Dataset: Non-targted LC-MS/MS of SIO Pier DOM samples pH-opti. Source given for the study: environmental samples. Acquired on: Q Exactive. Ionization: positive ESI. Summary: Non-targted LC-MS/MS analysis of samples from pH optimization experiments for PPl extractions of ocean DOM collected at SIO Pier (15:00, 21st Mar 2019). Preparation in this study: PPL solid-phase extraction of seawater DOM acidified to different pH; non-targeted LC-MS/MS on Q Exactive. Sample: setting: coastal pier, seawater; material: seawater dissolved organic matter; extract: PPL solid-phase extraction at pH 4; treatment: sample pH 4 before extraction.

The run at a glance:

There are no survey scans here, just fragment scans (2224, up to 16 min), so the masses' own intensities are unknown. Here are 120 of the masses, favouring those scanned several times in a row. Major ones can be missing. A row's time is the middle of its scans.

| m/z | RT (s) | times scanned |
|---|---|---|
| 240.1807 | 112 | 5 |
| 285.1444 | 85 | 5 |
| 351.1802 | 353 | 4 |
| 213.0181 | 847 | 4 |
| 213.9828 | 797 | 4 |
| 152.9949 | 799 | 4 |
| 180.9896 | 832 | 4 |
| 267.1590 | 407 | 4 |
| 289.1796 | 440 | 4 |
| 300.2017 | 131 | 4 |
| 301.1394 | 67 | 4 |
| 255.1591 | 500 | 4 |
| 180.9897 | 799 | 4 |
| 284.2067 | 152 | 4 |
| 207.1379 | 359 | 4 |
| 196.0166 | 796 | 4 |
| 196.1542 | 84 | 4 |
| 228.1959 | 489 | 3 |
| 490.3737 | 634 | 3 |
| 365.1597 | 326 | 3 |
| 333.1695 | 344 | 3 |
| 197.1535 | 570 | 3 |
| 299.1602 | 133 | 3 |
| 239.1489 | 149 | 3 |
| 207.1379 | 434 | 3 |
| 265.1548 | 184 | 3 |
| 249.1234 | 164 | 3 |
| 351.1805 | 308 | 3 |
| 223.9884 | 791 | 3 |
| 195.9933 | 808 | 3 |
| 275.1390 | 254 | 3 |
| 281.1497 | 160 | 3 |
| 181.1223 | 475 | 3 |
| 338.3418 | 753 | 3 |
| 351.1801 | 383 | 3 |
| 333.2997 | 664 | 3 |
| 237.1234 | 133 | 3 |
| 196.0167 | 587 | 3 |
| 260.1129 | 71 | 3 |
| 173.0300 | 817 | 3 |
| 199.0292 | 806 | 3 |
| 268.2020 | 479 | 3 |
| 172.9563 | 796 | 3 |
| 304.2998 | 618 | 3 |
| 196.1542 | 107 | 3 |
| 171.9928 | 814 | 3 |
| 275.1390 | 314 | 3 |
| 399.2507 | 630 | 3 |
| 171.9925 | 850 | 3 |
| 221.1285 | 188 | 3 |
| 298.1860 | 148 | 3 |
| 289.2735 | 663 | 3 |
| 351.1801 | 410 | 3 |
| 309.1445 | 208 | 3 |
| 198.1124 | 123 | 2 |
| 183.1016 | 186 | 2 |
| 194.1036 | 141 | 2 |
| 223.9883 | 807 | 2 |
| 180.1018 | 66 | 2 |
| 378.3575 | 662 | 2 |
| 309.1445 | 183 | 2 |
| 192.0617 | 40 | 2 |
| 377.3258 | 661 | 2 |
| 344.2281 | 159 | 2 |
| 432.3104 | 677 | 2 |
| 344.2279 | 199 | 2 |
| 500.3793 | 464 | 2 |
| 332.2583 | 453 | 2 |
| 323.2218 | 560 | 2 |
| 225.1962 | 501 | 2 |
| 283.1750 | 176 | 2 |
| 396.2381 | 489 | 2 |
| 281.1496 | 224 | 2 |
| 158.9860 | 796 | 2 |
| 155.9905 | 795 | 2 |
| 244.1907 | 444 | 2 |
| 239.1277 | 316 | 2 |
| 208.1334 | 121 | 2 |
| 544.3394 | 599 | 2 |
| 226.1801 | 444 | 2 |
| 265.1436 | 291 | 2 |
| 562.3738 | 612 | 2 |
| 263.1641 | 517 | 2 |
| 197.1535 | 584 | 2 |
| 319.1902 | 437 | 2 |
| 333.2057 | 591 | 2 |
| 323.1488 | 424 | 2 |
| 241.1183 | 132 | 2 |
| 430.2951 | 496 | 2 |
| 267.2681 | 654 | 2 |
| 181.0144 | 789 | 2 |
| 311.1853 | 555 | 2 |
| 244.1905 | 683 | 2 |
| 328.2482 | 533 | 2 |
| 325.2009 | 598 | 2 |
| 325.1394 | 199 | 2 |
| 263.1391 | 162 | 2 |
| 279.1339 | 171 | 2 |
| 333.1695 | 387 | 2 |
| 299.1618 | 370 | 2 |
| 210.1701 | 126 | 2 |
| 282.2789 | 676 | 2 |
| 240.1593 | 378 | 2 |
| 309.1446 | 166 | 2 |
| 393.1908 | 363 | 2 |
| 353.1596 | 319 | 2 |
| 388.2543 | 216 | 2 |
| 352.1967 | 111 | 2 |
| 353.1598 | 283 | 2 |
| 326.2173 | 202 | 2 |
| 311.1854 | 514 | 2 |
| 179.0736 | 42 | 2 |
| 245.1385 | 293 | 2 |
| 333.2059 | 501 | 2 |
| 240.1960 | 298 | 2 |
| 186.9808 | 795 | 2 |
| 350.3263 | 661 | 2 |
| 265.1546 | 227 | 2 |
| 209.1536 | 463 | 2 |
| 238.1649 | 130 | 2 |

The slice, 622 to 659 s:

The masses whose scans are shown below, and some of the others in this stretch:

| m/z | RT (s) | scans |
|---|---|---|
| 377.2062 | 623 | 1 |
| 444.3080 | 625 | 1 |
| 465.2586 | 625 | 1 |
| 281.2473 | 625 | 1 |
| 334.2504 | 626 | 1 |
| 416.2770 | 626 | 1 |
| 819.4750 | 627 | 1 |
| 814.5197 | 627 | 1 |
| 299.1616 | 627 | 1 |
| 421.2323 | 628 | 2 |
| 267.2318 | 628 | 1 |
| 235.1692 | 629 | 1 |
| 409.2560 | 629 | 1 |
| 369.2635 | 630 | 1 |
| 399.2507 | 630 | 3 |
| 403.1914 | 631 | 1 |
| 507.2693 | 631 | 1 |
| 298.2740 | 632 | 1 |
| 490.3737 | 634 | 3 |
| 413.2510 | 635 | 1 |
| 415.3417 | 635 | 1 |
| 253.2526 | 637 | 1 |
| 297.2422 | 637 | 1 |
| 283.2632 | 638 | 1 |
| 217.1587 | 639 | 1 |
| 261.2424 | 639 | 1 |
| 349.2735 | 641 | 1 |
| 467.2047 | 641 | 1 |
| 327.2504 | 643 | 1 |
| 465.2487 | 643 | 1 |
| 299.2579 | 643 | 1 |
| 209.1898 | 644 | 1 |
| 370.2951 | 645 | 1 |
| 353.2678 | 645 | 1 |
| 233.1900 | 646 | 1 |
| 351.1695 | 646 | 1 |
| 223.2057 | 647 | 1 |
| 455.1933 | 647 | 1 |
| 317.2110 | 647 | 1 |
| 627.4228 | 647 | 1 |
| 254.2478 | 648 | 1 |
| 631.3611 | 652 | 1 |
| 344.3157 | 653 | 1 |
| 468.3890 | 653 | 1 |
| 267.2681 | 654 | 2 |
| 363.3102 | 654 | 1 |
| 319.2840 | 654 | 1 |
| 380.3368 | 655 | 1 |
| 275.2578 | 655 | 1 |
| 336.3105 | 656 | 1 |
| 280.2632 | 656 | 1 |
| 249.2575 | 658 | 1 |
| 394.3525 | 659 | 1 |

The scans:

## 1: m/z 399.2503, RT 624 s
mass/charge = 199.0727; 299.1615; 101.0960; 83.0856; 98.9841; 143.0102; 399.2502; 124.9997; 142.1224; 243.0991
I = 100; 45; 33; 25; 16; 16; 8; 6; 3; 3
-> [M+H]+, C18H39O7P, CCCCOCCOP(=O)(OCCOCCCC)OCCOCCCC, Tri(butoxyethyl)phosphate [level 2].
Annotated peaks: 83.0856 C6H11+ | 98.9841 H4O4P+ | 101.0960 C6H13O+ (*CCOCCCC) | 124.9997 C2H6O4P+ | 143.0102 C2H8O5P+ | 199.0727 C6H16O5P+ | 243.0991 C8H20O6P+ | 299.1615 C12H28O6P+ (*OP(=O)(OCCOCCCC)OCCOCCCC) | 399.2502 C18H40O7P+ (precursor)

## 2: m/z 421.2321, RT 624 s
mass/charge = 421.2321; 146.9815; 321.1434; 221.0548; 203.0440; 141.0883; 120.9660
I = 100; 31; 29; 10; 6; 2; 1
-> Appears at about the same time as scan 1, and together they fit one molecule, C18H39O7P, as [M+H]+ there and [M+Na]+ here. The ion is then C18H39NaO7P+.
Annotated peaks: 141.0883 C6H14NaO2+ | 146.9815 C2H5NaO4P+ | 203.0440 C6H13NaO4P+ | 221.0548 C6H15NaO5P+ | 321.1434 C12H27NaO6P+ | 421.2321 C18H39NaO7P+ (precursor)

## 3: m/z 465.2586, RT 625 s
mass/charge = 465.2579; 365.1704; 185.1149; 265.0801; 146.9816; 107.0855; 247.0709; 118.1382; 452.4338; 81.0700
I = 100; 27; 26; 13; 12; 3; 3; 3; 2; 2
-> Likely formula C20H43O8P ([M+Na]+, ion C20H43NaO8P+). (p = 0.95).
Annotated peaks: 81.0700 C6H9+ | 107.0855 C8H11+ | 146.9816 C2H5NaO4P+ | 185.1149 C8H18NaO3+ | 247.0709 C8H17NaO5P+ | 265.0801 C8H19NaO6P+ | 365.1704 C14H31NaO7P+ | 465.2579 C20H43NaO8P+ (precursor)
Structure candidates for C20H43O8P [M+Na]+, most likely first: 17% CCCCOCCOCCOP(=O)(OCCOCCCC)OCCOCCCC (in silico) | 3% CCCCCCCCCCCCOCCOCCOCCOCCOP(=O)(O)O | 80% something else

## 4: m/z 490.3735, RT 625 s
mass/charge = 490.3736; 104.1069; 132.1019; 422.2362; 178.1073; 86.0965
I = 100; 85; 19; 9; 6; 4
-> [M+H]+ of C26H51NO7; probably LDGCC 16:0, CCCCCCCCCCCCCCCC(=O)OCC(O)COC(OCC[N+](C)(C)C)C(=O)[O-] or a near isomer. (p = 0.83).
Annotated peaks: 86.0965 C5H12N+ | 104.1069 C5H14NO+ | 132.1019 C6H14NO2+ | 178.1073 C7H16NO4+ | 490.3736 C26H52NO7+ (precursor)

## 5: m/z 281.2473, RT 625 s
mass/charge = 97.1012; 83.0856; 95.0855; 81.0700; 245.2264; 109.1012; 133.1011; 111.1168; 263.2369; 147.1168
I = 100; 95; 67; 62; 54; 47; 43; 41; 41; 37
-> Ion formula C18H33O2+; adduct and structure open. (p = 1.00).
Annotated peaks: 81.0700 C6H9+ | 83.0856 C6H11+ | 95.0855 C7H11+ | 97.1012 C7H13+ | 109.1012 C8H13+ | 111.1168 C8H15+ | 133.1011 C10H13+ | 147.1168 C11H15+ | 245.2264 C18H29+ (loss of 2 H2O) | 263.2369 C18H31O+ (loss of H2O)

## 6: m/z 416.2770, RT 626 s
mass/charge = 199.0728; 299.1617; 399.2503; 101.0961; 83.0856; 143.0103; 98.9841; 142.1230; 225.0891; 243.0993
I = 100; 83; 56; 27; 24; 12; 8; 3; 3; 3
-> Appears at about the same time as scan 1, and together they fit one molecule, C18H39O7P, as [M+H]+ there and [M+NH4]+ here. [M+NH4]+ of C18H39O7P, probably Tri(butoxyethyl)phosphate, CCCCOCCOP(=O)(OCCOCCCC)OCCOCCCC. (p = 0.80).
Annotated peaks: 83.0856 C6H11+ | 98.9841 H4O4P+ | 101.0961 C6H13O+ (*CCOCCCC) | 143.0103 C2H8O5P+ | 199.0728 C6H16O5P+ | 299.1617 C12H28O6P+ (*OP(=O)(OCCOCCCC)OCCOCCCC) | 399.2503 C18H40O7P+ (loss of NH3)
Structure candidates for C18H39O7P [M+NH4]+, most likely first: 80% Tri(butoxyethyl)phosphate, CCCCOCCOP(=O)(OCCOCCCC)OCCOCCCC | 8% tris[2-(2-methylpropoxy)ethyl] phosphate, CC(C)COCCOP(=O)(OCCOCC(C)C)OCCOCC(C)C | 12% something else

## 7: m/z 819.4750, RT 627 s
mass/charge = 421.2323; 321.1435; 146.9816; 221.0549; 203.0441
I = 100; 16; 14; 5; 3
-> Elutes with scan 1, and together they fit one molecule, C18H39O7P, as [M+H]+ there and [2M+Na]+ here. That would make the ion C36H78NaO14P2+.
Annotated peaks: 221.0549 C6H15NaO5P+ | 321.1435 C12H27NaO6P+ | 421.2323 C18H39NaO7P+

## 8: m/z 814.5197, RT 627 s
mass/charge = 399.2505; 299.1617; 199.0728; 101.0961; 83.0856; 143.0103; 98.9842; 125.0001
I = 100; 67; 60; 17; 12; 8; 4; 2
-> Appears at about the same time as scan 1, and the two masses fit one molecule, C18H39O7P, as [M+H]+ there and [2M+NH4]+ here. Tentatively Tri(butoxyethyl)phosphate, CCCCOCCOP(=O)(OCCOCCCC)OCCOCCCC (C18H39O7P, [2M+NH4]+). This ion alone may not settle the call. (p = 0.70).
Annotated peaks: 83.0856 C6H11+ | 101.0961 C6H13O+ | 143.0103 C2H8O5P+ | 199.0728 C6H16O5P+ | 299.1617 C12H28O6P+ | 399.2505 C18H40O7P+

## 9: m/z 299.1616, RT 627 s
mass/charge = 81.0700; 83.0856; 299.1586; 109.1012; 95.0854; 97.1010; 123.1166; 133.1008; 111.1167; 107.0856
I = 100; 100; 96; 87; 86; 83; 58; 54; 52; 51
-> Ion formula C17H24NaO3+; adduct and structure open. This ion alone may not settle the call. (p = 0.98).
Annotated peaks: 81.0700 C6H9+ | 83.0856 C6H11+ | 95.0854 C7H11+ | 97.1010 C7H13+ | 107.0856 C8H11+ | 109.1012 C8H13+ | 111.1167 C8H15+ | 123.1166 C9H15+ | 133.1008 C10H13+ | 299.1586 C17H24NaO3+ (precursor)

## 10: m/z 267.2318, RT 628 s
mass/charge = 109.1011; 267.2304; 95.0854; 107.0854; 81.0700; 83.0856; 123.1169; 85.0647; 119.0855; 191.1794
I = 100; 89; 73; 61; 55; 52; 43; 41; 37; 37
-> Ion formula C17H31O2+; adduct and structure open. (p = 0.99).
Annotated peaks: 81.0700 C6H9+ | 83.0856 C6H11+ | 85.0647 C5H9O+ | 95.0854 C7H11+ | 107.0854 C8H11+ | 109.1011 C8H13+ | 119.0855 C9H11+ | 123.1169 C9H15+ | 191.1794 C14H23+ (loss of C3H8O2) | 267.2304 C17H31O2+ (precursor)

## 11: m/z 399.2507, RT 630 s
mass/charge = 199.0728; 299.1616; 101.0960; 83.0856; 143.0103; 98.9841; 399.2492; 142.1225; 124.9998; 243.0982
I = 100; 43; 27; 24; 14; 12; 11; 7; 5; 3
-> [M+H]+, C18H39O7P, CCCCOCCOP(=O)(OCCOCCCC)OCCOCCCC, Tri(butoxyethyl)phosphate [level 2].
Annotated peaks: 83.0856 C6H11+ | 98.9841 H4O4P+ | 101.0960 C6H13O+ (*CCOCCCC) | 124.9998 C2H6O4P+ | 143.0103 C2H8O5P+ | 199.0728 C6H16O5P+ | 243.0982 C8H20O6P+ | 299.1616 C12H28O6P+ (*OP(=O)(OCCOCCCC)OCCOCCCC) | 399.2492 C18H40O7P+ (precursor)

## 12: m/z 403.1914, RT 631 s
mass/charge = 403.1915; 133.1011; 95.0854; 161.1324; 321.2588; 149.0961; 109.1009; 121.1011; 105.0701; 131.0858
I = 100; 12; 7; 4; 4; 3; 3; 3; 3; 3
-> By mass alone: 161.1324 C12H17+, 149.0961 C10H13O+, 133.1011 C10H13+, 131.0858 C10H11+, 121.1011 C9H13+, 109.1009 C8H13+, 105.0701 C8H9+, 95.0854 C7H11+. No formula scored well. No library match.

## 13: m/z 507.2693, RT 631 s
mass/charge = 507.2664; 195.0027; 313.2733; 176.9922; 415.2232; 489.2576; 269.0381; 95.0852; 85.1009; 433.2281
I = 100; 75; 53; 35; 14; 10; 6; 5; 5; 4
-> [M+Na]+ of LPG 16:0, C22H45O9P. (p = 0.93).
Annotated peaks: 85.1009 C6H13+ | 95.0852 C7H11+ | 176.9922 C3H7NaO5P+ | 195.0027 C3H9NaO6P+ | 313.2733 C19H37O3+ | 415.2232 C21H36O6P+ | 489.2576 C22H43NaO8P+ (loss of H2O) | 507.2664 C22H45NaO9P+ (precursor)

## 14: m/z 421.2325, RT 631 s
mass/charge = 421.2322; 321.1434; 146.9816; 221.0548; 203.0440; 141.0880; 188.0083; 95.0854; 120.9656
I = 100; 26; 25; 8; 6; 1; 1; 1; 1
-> Comes out with scan 1, and together they fit one molecule, C18H39O7P, as [M+H]+ there and [M+Na]+ here. The ion is then C18H39NaO7P+.
Annotated peaks: 141.0880 C6H14NaO2+ | 146.9816 C2H5NaO4P+ | 203.0440 C6H13NaO4P+ | 221.0548 C6H15NaO5P+ | 321.1434 C12H27NaO6P+ | 421.2322 C18H39NaO7P+ (precursor)
Structure candidates for C18H39O7P [M+Na]+, most likely first: 17% Tri(butoxyethyl)phosphate, CCCCOCCOP(=O)(OCCOCCCC)OCCOCCCC | 83% something else

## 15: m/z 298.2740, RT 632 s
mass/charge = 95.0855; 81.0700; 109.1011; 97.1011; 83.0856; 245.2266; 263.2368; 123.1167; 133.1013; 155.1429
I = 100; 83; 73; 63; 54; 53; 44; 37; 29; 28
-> Ion formula C18H36NO2+; adduct and structure open. (p = 1.00).
Annotated peaks: 81.0700 C6H9+ | 83.0856 C6H11+ | 95.0855 C7H11+ | 97.1011 C7H13+ | 109.1011 C8H13+ | 123.1167 C9H15+ | 133.1013 C10H13+ | 155.1429 C10H19O+ | 245.2266 C18H29+ (loss of 2 H2O + NH3) | 263.2368 C18H31O+ (loss of H2O + NH3)

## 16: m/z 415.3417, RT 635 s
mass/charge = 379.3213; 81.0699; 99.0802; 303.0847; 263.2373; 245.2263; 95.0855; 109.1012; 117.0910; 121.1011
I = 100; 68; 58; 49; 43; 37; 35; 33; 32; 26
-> Likely formula C24H46O5 ([M+H]+, ion C24H47O5+). (p = 0.97).
Annotated peaks: 81.0699 C6H9+ | 95.0855 C7H11+ | 99.0802 C6H11O+ | 109.1012 C8H13+ | 117.0910 C6H13O2+ | 121.1011 C9H13+ | 379.3213 C24H43O3+ (loss of 2 H2O)
Structure candidates for C24H46O5 [M+H]+, most likely first: 39% 2,2-bis(hydroxymethyl)butyl (Z)-12-hydroxyoctadec-9-enoate, CCCCCCC(O)CC=CCCCCCCCC(=O)OCC(CC)(CO)CO | 61% something else

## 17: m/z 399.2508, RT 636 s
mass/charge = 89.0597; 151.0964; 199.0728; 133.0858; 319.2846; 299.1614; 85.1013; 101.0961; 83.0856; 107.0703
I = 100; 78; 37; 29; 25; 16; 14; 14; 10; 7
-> [M+H]+ of C18H39O7P, probably Tri(butoxyethyl)phosphate, CCCCOCCOP(=O)(OCCOCCCC)OCCOCCCC. A better scan would help confirm this. (p = 0.88).
Annotated peaks: 83.0856 C6H11+ | 85.1013 C6H13+ | 89.0597 C4H9O2+ | 101.0961 C6H13O+ (*CCOCCCC) | 107.0703 C4H11O3+ | 133.0858 C6H13O3+ | 151.0964 C6H15O4+ | 199.0728 C6H16O5P+ | 299.1614 C12H28O6P+ (*OP(=O)(OCCOCCCC)OCCOCCCC) | 319.2846 C18H39O4+ (loss of HPO3)
Structure candidates for C18H39O7P [M+H]+, most likely first: 88% Tri(butoxyethyl)phosphate, CCCCOCCOP(=O)(OCCOCCCC)OCCOCCCC | 12% something else

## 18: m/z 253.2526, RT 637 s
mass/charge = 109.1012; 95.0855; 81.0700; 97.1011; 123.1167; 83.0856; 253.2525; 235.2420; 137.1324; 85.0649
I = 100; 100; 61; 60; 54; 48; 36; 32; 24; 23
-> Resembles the [M+H-H2O]+ spectrum of Ambroxdiol (CC1(C)CCCC2(C)C1CCC(C)(O)C2CCO, m/z 237.2213); the precursor differs by +CH4. That gives C17H33O+. Treat the relationship as a lead only.
Annotated peaks: 81.0700 C6H9+ | 83.0856 C6H11+ | 85.0649 C5H9O+ | 95.0855 C7H11+ | 97.1011 C7H13+ | 109.1012 C8H13+ | 123.1167 C9H15+ | 137.1324 C10H17+ | 235.2420 C17H31+ (loss of H2O) | 253.2525 C17H33O+ (precursor)

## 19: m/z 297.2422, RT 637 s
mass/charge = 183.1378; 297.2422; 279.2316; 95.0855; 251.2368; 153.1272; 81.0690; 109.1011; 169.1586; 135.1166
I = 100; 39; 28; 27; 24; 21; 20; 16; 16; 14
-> Likely formula C18H32O3 ([M+H]+, ion C18H33O3+). (p = 0.82).
Annotated peaks: 81.0690 C6H9+ | 95.0855 C7H11+ | 109.1011 C8H13+ | 135.1166 C10H15+ | 153.1272 C10H17O+ | 169.1586 C11H21O+ | 183.1378 C11H19O2+ | 251.2368 C17H31O+ (loss of CH2O2) | 279.2316 C18H31O2+ (loss of H2O) | 297.2422 C18H33O3+ (precursor)

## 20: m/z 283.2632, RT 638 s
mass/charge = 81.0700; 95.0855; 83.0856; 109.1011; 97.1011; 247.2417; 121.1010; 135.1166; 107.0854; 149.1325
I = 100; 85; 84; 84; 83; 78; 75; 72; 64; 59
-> [M+H]+ of C18H34O2. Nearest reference: FA 18:1; the fit is partial. Double-bond position and branching are not determined.
Annotated peaks: 81.0700 C6H9+ | 83.0856 C6H11+ | 95.0855 C7H11+ | 97.1011 C7H13+ | 107.0854 C8H11+ | 109.1011 C8H13+ | 121.1010 C9H13+ | 135.1166 C10H15+ | 149.1325 C11H17+ | 247.2417 C18H31+ (loss of 2 H2O)

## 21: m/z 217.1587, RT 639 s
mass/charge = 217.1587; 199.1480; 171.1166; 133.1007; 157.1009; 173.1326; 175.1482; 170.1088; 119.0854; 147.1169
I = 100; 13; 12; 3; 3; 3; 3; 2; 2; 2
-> Ion formula C15H21O+; adduct and structure open. (p = 1.00).
Annotated peaks: 119.0854 C9H11+ (loss of C6H10O) | 133.1007 C10H13+ (loss of C5H8O) | 147.1169 C11H15+ (loss of C4H6O) | 157.1009 C12H13+ (loss of C3H8O) | 170.1088 C13H14+• | 171.1166 C13H15+ (loss of C2H6O) | 173.1326 C13H17+ (loss of C2H4O) | 175.1482 C13H19+ (loss of C2H2O) | 199.1480 C15H19+ (loss of H2O) | 217.1587 C15H21O+ (precursor)

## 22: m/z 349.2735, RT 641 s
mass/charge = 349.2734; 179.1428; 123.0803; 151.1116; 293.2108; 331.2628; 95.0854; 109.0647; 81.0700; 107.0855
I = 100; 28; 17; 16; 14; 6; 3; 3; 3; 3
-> Likely formula C22H36O3 ([M+H]+, ion C22H37O3+). (p = 0.78).
Annotated peaks: 81.0700 C6H9+ | 95.0854 C7H11+ | 107.0855 C8H11+ | 109.0647 C7H9O+ | 123.0803 C8H11O+ | 151.1116 C10H15O+ | 179.1428 C12H19O+ | 293.2108 C18H29O3+ (loss of C4H8) | 331.2628 C22H35O2+ (loss of H2O) | 349.2734 C22H37O3+ (precursor)
Structure candidates for C22H36O3 [M+H]+, most likely first: 22% CCCC=Cc1oc(CCCCCCCCCCC(=O)O)c(C)c1C | 8% CCCc1oc(C=CCCCCCCCCCCC(=O)O)c(C)c1C (in silico) | 6% 13-(5-pentylfuran-2-yl)tridec-8-enoic acid, CCCCCc1ccc(CCCCC=CCCCCCCC(=O)O)o1 | 3% 20-(oxiren-2-yl)icosa-17,19-dienoic acid, O=C(O)CCCCCCCCCCCCCCCC=CC=CC1=CO1 | 61% something else

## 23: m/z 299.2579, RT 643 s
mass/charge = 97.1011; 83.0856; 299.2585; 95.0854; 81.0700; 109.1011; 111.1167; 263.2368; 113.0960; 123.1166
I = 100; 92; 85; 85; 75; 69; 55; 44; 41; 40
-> Ion formula C18H35O3+; adduct and structure open. (p = 1.00).
Annotated peaks: 81.0700 C6H9+ | 83.0856 C6H11+ | 95.0854 C7H11+ | 97.1011 C7H13+ | 109.1011 C8H13+ | 111.1167 C8H15+ | 113.0960 C7H13O+ | 123.1166 C9H15+ | 263.2368 C18H31O+ (loss of 2 H2O) | 299.2585 C18H35O3+ (precursor)

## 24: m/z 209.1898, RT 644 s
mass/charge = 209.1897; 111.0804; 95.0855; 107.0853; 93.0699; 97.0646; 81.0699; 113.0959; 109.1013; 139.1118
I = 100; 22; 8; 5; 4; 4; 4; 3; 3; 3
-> Ion formula C14H25O+; adduct and structure open. (p = 1.00).
Annotated peaks: 81.0699 C6H9+ | 93.0699 C7H9+ | 95.0855 C7H11+ | 97.0646 C6H9O+ | 107.0853 C8H11+ | 109.1013 C8H13+ | 111.0804 C7H11O+ (loss of C7H14) | 113.0959 C7H13O+ (loss of C7H12) | 139.1118 C9H15O+ (loss of C5H10) | 209.1897 C14H25O+ (precursor)

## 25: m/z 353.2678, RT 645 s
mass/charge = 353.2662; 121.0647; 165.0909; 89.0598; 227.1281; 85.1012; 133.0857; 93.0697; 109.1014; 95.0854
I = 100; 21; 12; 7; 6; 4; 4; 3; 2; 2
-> By mass alone: 165.0909 C10H13O2+, 133.0857 C6H13O3+, 121.0647 C8H9O+, 109.1014 C8H13+, 95.0854 C7H11+, 93.0697 C7H9+, 89.0598 C4H9O2+, 85.1012 C6H13+. No formula scored well. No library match.

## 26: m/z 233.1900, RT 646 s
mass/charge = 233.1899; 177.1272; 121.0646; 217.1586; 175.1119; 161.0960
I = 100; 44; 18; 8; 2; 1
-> Ion formula C16H25O+; adduct and structure open. (p = 1.00).
Annotated peaks: 121.0646 C8H9O+ | 175.1119 C12H15O+ (loss of C4H10) | 177.1272 C12H17O+ (loss of C4H8) | 217.1586 C15H21O+ (loss of CH4) | 233.1899 C16H25O+ (precursor)

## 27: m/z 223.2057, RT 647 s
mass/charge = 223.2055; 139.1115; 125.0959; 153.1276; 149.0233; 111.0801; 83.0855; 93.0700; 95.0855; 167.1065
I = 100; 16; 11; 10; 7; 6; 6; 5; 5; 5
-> Likely formula C15H26O ([M+H]+, ion C15H27O+). (p = 0.96).
Annotated peaks: 83.0855 C6H11+ | 93.0700 C7H9+ | 95.0855 C7H11+ | 111.0801 C7H11O+ | 125.0959 C8H13O+ (loss of C7H14) | 139.1115 C9H15O+ (loss of C6H12) | 153.1276 C10H17O+ (loss of C5H10) | 223.2055 C15H27O+ (precursor)

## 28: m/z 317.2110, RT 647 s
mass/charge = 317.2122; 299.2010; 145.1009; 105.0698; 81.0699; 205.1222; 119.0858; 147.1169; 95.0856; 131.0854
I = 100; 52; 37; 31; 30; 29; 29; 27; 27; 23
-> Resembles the [M+H-H2O]+ spectrum of FA 20:4;O (m/z 303.2319); the precursor differs by +O -H2. Ion formula C20H29O3+. The scaffold is a hypothesis.
Annotated peaks: 81.0699 C6H9+ | 95.0856 C7H11+ | 105.0698 C8H9+ | 119.0858 C9H11+ | 131.0854 C10H11+ | 145.1009 C11H13+ | 147.1169 C11H15+ | 205.1222 C13H17O2+ | 299.2010 C20H27O2+ (loss of H2O) | 317.2122 C20H29O3+ (precursor)

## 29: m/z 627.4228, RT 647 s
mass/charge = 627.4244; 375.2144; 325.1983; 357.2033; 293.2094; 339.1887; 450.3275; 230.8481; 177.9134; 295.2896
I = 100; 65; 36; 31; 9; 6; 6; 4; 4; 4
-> Best ion formula, uncertain: C36H60NaO7+. (p = 0.82).
Annotated peaks: 293.2094 C16H30NaO3+ | 325.1983 C16H30NaO5+ | 357.2033 C20H30NaO4+ | 375.2144 C20H32NaO5+ | 627.4244 C36H60NaO7+ (precursor)

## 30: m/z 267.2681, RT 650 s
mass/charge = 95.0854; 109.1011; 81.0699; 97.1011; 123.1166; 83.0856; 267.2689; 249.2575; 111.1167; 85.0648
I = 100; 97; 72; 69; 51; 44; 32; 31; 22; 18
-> Ion formula C18H35O+; adduct and structure open. (p = 1.00).
Annotated peaks: 81.0699 C6H9+ | 83.0856 C6H11+ | 85.0648 C5H9O+ | 95.0854 C7H11+ | 97.1011 C7H13+ | 109.1011 C8H13+ | 111.1167 C8H15+ | 123.1166 C9H15+ | 249.2575 C18H33+ (loss of H2O) | 267.2689 C18H35O+ (precursor)

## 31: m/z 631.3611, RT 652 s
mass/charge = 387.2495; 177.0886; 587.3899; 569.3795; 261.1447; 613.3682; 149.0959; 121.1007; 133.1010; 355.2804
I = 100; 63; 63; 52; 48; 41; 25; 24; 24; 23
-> By mass alone: 149.0959 C10H13O+, 133.1010 C10H13+, 121.1007 C9H13+. No formula scored well. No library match.

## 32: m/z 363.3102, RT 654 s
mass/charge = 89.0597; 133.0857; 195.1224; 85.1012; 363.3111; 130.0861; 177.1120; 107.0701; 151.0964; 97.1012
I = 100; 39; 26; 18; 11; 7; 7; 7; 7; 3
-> Ion formula C20H43O5+; adduct and structure open. (p = 1.00).
Annotated peaks: 85.1012 C6H13+ | 107.0701 C4H11O3+ | 151.0964 C6H15O4+ | 195.1224 C8H19O5+ | 363.3111 C20H43O5+ (precursor)

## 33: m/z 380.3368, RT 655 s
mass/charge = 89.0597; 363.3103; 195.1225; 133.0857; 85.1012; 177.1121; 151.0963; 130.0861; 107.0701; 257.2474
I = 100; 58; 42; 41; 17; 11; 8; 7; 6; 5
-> [M+NH4]+ of C20H42O5; probably 3,6,9,12-Tetraoxatetracosan-1-ol, CCCCCCCCCCCCOCCOCCOCCOCCO or a near isomer. (p = 0.83).
Annotated peaks: 85.1012 C6H13+ | 107.0701 C4H11O3+ | 151.0963 C6H15O4+ | 195.1225 C8H19O5+ | 363.3103 C20H43O5+ (loss of NH3)

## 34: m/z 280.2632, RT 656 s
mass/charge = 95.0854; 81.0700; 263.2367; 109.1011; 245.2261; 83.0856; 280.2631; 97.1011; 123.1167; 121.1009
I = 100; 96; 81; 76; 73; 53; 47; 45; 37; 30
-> Ion formula C18H34NO+; adduct and structure open. (p = 0.99).
Annotated peaks: 81.0700 C6H9+ | 83.0856 C6H11+ | 95.0854 C7H11+ | 97.1011 C7H13+ | 109.1011 C8H13+ | 121.1009 C9H13+ | 123.1167 C9H15+ | 245.2261 C18H29+ (loss of H2O + NH3) | 263.2367 C18H31O+ (loss of NH3) | 280.2631 C18H34NO+ (precursor)

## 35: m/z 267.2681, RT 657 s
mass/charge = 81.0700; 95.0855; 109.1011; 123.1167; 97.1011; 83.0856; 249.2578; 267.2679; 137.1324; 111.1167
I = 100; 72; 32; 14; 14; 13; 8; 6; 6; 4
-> Ion formula C18H35O+; adduct and structure open. (p = 1.00).
Annotated peaks: 81.0700 C6H9+ | 83.0856 C6H11+ | 95.0855 C7H11+ | 97.1011 C7H13+ | 109.1011 C8H13+ | 111.1167 C8H15+ | 123.1167 C9H15+ | 137.1324 C10H17+ | 249.2578 C18H33+ (loss of H2O) | 267.2679 C18H35O+ (precursor)

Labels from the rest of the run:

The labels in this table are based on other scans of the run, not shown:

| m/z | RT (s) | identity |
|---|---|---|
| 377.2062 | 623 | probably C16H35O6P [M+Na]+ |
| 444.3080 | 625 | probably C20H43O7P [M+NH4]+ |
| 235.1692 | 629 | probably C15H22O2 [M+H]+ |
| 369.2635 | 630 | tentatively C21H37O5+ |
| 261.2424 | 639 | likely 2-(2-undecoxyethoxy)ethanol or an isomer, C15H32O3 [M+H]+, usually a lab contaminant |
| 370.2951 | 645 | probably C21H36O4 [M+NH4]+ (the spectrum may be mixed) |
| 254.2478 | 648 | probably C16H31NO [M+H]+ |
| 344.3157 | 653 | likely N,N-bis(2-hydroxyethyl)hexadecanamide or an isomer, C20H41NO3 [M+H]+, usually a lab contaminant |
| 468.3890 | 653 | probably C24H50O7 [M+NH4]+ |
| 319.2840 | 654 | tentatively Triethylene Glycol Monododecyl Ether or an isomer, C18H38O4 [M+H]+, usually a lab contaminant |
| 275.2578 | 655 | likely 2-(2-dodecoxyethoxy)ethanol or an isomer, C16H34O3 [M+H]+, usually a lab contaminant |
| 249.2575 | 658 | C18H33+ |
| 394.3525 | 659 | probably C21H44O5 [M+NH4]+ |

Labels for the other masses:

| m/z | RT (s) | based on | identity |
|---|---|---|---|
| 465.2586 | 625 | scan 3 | probably C20H43O8P [M+Na]+ |
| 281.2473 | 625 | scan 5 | C18H33O2+ |
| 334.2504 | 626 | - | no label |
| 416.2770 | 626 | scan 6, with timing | probably [M+NH4]+ of the molecule that gives 399.2507 (putatively Tri(butoxyethyl)phosphate), usually a lab contaminant |
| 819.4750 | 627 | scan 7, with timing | probably [2M+Na]+ of the molecule that gives 399.2507 (putatively Tri(butoxyethyl)phosphate), usually a lab contaminant |
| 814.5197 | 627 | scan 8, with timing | probably [2M+NH4]+ of the molecule that gives 399.2507 (putatively Tri(butoxyethyl)phosphate), usually a lab contaminant |
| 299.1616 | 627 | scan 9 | probably C17H24NaO3+ |
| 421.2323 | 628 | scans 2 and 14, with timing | probably [M+Na]+ of the molecule that gives 399.2507 (putatively Tri(butoxyethyl)phosphate), usually a lab contaminant |
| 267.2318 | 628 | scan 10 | C17H31O2+ |
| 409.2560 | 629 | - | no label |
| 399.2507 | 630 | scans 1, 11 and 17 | putatively Tri(butoxyethyl)phosphate, C18H39O7P [M+H]+, usually a lab contaminant |
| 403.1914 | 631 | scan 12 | no label |
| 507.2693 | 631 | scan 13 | LPG 16:0, C22H45O9P [M+Na]+ |
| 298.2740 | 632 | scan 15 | C18H36NO2+ |
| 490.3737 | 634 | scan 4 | likely LDGCC 16:0 or an isomer, C26H51NO7 [M+H]+ |
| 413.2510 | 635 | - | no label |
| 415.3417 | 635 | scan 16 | probably C24H46O5 [M+H]+ |
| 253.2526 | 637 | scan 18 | C17H33O+ |
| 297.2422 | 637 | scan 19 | probably C18H32O3 [M+H]+ |
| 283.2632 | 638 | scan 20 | tentatively FA 18:1 or an isomer, C18H34O2 [M+H]+ |
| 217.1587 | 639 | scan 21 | C15H21O+ |
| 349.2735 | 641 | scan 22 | probably C22H36O3 [M+H]+ |
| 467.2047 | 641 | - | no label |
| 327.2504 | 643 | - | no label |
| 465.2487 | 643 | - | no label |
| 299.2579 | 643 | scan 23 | C18H35O3+ |
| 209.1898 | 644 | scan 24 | C14H25O+ |
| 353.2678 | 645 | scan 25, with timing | probably [M+H]+ of the molecule that gives 370.2951 (C21H36O4) |
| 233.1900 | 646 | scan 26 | C16H25O+ |
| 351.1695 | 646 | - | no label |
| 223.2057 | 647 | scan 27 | probably C15H26O [M+H]+ |
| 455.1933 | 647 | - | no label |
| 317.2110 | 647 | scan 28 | C20H29O3+ |
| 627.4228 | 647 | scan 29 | tentatively C36H60NaO7+ |
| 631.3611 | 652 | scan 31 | no label |
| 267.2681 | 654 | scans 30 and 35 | C18H35O+ |
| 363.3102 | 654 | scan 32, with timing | probably [M+H]+ of the molecule that gives 380.3368 (likely 3,6,9,12-Tetraoxatetracosan-1-ol or an isomer), usually a lab contaminant |
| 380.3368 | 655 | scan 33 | likely 3,6,9,12-Tetraoxatetracosan-1-ol or an isomer, C20H42O5 [M+NH4]+, usually a lab contaminant |
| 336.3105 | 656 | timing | probably [M+NH4]+ of the molecule that gives 319.2840 (tentatively Triethylene Glycol Monododecyl Ether or an isomer), usually a lab contaminant |
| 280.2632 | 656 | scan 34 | C18H34NO+ |

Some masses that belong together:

- At 630 s, 5 masses probably come from one molecule, putatively Tri(butoxyethyl)phosphate (C18H39O7P), usually a lab contaminant: 399.2507 [M+H]+, 421.2323 [M+Na]+, 416.2770 [M+NH4]+, 819.4750 [2M+Na]+ and 814.5197 [2M+NH4]+.
- At 645 s, 2 masses probably come from one molecule, C21H36O4: 370.2951 [M+NH4]+ and 353.2678 [M+H]+.
- At 654 s, 2 masses probably come from one molecule, tentatively Triethylene Glycol Monododecyl Ether or an isomer (C18H38O4), usually a lab contaminant: 319.2840 [M+H]+ and 336.3105 [M+NH4]+.
- At 655 s, 2 masses probably come from one molecule, likely 3,6,9,12-Tetraoxatetracosan-1-ol or an isomer (C20H42O5), usually a lab contaminant: 380.3368 [M+NH4]+ and 363.3102 [M+H]+.